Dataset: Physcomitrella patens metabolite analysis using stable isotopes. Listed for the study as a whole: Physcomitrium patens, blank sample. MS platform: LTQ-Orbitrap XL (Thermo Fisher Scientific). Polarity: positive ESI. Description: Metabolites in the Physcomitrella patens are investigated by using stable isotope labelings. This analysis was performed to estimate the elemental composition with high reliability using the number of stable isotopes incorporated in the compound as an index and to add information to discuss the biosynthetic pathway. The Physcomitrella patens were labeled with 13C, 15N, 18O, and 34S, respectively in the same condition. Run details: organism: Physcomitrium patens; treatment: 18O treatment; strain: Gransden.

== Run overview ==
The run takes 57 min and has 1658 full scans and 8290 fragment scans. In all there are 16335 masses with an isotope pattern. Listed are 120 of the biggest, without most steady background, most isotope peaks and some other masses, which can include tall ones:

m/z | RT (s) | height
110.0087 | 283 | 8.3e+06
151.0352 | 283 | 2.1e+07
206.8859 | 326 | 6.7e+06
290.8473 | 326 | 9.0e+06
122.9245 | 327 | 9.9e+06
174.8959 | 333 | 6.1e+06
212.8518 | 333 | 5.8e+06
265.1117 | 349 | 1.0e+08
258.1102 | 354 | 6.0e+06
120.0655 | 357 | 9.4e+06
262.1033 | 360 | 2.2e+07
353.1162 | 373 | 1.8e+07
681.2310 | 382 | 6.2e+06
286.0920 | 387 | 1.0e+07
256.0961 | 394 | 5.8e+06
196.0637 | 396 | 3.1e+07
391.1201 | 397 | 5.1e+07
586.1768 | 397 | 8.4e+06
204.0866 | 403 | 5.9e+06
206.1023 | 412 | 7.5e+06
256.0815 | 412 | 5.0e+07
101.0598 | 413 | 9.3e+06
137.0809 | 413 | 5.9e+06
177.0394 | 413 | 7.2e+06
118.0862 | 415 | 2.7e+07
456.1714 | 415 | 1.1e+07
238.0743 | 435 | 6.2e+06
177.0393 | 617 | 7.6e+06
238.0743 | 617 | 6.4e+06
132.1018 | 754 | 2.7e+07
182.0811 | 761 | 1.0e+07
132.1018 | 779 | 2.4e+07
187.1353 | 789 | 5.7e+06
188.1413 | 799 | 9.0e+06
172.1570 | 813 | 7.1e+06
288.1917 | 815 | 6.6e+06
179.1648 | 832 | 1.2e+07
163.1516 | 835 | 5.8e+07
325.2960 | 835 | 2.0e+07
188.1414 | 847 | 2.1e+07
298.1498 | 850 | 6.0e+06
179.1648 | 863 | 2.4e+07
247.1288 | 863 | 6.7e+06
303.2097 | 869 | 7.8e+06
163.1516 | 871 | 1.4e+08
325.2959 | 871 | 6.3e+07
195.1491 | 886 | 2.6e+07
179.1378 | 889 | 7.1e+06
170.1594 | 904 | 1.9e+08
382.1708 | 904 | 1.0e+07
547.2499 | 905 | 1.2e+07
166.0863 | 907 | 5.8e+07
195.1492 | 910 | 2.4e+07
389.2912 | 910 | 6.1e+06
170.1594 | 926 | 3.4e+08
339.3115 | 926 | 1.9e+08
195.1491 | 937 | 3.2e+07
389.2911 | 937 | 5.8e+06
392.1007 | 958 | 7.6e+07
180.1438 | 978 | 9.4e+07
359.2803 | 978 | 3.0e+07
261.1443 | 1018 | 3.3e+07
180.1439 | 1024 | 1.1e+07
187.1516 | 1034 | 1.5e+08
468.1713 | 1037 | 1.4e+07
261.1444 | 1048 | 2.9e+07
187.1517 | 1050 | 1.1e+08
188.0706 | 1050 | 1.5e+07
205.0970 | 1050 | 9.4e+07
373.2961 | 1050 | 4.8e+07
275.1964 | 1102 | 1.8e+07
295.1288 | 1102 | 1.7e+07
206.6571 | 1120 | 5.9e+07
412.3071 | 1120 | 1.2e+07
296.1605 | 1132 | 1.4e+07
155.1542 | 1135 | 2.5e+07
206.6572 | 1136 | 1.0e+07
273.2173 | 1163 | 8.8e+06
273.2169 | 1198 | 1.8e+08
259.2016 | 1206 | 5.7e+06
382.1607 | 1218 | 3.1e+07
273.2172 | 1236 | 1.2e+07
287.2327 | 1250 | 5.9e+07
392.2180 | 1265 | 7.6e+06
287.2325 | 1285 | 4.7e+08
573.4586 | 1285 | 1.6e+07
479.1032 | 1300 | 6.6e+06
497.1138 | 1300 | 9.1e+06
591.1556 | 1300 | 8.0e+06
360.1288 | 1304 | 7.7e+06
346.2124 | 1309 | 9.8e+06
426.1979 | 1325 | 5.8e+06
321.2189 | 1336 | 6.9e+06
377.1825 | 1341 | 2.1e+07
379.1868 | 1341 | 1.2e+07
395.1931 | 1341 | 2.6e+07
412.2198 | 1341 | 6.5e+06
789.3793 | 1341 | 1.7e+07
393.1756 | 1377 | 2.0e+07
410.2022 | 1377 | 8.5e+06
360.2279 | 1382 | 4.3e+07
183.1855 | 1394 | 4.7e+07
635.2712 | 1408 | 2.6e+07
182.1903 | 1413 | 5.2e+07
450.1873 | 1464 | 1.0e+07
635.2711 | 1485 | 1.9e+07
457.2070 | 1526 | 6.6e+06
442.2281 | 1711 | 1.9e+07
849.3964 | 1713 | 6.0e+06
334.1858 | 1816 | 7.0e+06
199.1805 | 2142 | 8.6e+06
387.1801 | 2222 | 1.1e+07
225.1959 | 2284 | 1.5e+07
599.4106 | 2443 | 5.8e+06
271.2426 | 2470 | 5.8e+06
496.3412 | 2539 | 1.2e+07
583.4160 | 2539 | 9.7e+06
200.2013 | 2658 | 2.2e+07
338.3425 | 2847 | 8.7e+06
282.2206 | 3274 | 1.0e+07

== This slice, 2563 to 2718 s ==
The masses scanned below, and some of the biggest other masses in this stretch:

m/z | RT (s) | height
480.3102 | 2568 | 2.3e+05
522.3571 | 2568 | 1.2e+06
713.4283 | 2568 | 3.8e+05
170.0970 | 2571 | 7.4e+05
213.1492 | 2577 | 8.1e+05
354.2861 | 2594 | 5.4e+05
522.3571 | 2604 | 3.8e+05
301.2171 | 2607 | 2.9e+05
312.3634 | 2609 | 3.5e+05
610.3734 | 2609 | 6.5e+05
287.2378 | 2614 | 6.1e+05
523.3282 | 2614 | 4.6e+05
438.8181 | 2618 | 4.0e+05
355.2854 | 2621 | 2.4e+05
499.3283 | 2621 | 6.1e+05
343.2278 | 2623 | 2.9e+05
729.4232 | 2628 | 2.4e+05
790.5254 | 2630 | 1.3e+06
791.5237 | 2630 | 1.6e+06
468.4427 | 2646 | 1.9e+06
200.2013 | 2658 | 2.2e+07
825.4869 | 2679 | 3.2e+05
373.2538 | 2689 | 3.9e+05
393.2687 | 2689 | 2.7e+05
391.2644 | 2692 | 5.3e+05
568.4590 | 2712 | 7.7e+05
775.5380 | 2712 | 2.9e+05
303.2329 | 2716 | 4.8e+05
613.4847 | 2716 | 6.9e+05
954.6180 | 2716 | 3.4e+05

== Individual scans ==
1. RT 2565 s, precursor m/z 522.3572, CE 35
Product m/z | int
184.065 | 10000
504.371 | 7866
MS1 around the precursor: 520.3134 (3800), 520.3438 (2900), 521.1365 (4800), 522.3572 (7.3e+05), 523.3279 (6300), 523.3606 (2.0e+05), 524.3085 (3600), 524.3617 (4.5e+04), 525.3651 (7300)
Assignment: Ion formula C26H53NO7P+; adduct and structure open. Likely class: Glycerophospholipids. A better scan would help confirm this.

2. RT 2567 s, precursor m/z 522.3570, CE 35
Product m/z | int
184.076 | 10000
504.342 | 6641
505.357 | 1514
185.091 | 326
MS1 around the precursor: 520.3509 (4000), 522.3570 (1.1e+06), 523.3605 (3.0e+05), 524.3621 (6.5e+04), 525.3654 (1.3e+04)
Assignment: Assigned ions: 504.342 C26H51NO6P+, 184.076 C12H10NO+. Ion formula C26H53NO7P+; adduct and structure open. Likely class: Glycerophospholipids.

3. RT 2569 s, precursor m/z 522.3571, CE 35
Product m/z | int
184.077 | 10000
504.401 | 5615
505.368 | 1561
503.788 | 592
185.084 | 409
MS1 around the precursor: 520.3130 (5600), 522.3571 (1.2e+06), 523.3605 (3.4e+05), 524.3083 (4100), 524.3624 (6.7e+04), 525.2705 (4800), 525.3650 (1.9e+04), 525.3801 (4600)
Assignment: Ion formula C26H53NO7P+; adduct and structure open. Likely class: Glycerophospholipids. A better scan would help confirm this.

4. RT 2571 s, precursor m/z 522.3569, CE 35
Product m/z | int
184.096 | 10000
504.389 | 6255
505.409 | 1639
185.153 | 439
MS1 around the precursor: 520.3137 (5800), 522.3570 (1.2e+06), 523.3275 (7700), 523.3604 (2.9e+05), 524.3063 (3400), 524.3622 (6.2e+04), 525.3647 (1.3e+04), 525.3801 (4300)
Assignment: Ion formula C26H53NO7P+; adduct and structure open. Likely class: Glycerophospholipids. A better scan would help confirm this.

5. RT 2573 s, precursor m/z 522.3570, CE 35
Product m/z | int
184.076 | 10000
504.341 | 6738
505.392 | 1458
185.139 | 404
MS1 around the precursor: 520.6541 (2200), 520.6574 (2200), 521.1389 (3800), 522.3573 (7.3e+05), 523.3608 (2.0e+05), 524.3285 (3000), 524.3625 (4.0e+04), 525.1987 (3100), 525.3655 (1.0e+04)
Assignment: Fragments: 504.341 C26H51NO6P+, 184.076 C12H10NO+. Tentative composition C26H53NO7P+.

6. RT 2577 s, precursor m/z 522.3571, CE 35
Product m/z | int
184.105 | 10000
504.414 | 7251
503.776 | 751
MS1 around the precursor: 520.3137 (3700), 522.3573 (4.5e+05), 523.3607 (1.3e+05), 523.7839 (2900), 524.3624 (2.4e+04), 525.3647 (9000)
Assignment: Ion formula C26H53NO7P+; adduct and structure open. A better scan would help confirm this. Much of the strong signal is not assigned to this ion.

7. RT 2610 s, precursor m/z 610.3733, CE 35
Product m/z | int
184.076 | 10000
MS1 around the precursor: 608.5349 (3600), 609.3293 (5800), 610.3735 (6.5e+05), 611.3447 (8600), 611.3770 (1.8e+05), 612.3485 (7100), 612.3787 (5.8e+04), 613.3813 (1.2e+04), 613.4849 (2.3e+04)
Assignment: A weak lead: PC 21:1;O2, C29H56NO10P, [M+H]+.

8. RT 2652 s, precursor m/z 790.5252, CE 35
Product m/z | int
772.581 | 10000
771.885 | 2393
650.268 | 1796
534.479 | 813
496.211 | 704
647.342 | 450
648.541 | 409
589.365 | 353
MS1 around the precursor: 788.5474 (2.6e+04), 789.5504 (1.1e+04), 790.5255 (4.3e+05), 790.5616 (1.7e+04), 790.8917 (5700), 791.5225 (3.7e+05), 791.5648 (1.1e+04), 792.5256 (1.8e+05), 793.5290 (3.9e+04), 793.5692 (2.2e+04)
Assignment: Tentative composition C45H75NO8P+. The selected precursor is its M+2 isotope peak.

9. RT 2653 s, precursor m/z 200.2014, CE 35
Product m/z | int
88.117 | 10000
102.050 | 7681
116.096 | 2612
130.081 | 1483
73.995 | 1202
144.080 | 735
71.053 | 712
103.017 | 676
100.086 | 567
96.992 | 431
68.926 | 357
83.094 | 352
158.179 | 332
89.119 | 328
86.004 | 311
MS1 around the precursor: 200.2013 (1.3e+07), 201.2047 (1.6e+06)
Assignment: Tentative composition C12H26NO+. Much of the strong signal is not assigned to this ion.

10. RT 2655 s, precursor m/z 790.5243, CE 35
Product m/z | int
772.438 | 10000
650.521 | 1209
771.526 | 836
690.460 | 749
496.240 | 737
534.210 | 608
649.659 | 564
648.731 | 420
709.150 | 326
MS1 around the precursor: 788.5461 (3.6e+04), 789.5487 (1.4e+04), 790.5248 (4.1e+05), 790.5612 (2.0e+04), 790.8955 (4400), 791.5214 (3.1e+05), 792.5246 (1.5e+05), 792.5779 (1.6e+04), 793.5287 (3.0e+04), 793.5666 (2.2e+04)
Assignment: Tentative composition C45H75NO8P+. The selected precursor is its M+2 isotope peak.

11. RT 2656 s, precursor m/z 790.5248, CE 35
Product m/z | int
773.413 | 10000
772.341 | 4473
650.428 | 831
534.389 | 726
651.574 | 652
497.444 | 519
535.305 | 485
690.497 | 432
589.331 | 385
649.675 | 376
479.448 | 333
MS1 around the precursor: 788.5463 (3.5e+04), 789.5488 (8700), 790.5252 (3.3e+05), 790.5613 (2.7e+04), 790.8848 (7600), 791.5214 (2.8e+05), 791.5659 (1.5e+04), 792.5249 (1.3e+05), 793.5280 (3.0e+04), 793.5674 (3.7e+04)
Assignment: Tentative composition C45H75NO8P+. The selected precursor is its M+2 isotope peak.

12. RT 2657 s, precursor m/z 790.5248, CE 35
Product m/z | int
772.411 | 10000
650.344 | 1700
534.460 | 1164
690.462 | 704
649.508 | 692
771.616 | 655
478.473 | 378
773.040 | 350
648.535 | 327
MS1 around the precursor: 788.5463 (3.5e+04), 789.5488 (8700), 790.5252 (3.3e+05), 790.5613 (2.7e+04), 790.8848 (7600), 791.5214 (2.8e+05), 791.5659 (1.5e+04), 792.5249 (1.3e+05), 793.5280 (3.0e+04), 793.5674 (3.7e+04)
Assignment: Tentative composition C45H75NO8P+. The selected precursor is its M+2 isotope peak.

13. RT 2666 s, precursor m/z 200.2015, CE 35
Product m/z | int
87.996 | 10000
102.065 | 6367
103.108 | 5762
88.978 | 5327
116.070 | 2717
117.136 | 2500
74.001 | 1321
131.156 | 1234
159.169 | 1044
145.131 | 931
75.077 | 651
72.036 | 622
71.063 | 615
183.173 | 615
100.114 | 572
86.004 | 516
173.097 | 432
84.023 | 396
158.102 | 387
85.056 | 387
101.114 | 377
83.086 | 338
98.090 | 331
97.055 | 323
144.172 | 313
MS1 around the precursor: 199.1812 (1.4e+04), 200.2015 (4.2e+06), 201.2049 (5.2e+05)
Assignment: Fragment formulas: 183.173 C12H23O+, 100.114 C6H14N+. Tentative composition C12H26NO+. Much of the strong signal is not assigned to this ion.

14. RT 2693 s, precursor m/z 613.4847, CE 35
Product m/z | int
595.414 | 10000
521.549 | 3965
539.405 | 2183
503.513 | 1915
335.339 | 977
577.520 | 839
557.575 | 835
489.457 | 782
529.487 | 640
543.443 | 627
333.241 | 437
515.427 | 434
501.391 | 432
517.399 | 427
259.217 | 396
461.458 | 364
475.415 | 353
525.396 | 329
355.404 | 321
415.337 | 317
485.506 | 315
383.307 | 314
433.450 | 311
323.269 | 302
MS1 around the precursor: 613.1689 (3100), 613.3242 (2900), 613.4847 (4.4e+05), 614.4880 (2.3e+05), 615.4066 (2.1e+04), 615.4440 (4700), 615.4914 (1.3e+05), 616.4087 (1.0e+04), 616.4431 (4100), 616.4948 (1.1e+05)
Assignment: Tentative composition C39H65O5+. A better scan would help confirm this. Much of the strong signal is not assigned to this ion.

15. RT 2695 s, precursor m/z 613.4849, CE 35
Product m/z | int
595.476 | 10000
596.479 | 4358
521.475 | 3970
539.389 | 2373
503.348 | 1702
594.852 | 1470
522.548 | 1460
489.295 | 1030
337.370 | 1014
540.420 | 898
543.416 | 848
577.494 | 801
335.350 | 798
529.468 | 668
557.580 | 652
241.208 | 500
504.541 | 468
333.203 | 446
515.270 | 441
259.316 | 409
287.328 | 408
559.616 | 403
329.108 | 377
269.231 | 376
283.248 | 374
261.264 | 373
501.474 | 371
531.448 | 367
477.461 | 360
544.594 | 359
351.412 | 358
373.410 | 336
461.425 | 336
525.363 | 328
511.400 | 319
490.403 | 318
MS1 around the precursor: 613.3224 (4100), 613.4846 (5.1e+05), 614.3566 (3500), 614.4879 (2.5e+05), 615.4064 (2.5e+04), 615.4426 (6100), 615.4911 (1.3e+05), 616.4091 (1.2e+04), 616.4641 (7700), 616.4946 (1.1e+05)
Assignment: Tentative composition C39H65O5+. A better scan would help confirm this.

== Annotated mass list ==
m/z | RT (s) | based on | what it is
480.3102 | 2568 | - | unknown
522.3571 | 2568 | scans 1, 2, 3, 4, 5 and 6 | probably C26H53NO7P+
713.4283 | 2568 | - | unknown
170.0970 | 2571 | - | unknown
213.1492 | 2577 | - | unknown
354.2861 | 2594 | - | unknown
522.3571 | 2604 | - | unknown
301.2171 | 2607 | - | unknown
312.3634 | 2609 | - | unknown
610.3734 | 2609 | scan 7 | tentatively PC 21:1;O2, C29H56NO10P [M+H]+
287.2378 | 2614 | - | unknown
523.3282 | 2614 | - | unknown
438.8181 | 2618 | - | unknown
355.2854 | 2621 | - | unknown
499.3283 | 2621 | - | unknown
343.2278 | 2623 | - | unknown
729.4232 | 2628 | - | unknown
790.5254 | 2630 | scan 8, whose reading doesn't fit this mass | unknown
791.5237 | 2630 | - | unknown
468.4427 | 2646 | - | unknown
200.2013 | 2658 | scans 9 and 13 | tentatively C12H26NO+ (the spectrum may be mixed)
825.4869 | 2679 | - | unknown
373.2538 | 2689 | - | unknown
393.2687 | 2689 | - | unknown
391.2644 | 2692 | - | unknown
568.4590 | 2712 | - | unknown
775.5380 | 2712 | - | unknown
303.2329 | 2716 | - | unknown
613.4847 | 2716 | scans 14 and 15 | tentatively C39H65O5+ (the spectrum may be mixed)
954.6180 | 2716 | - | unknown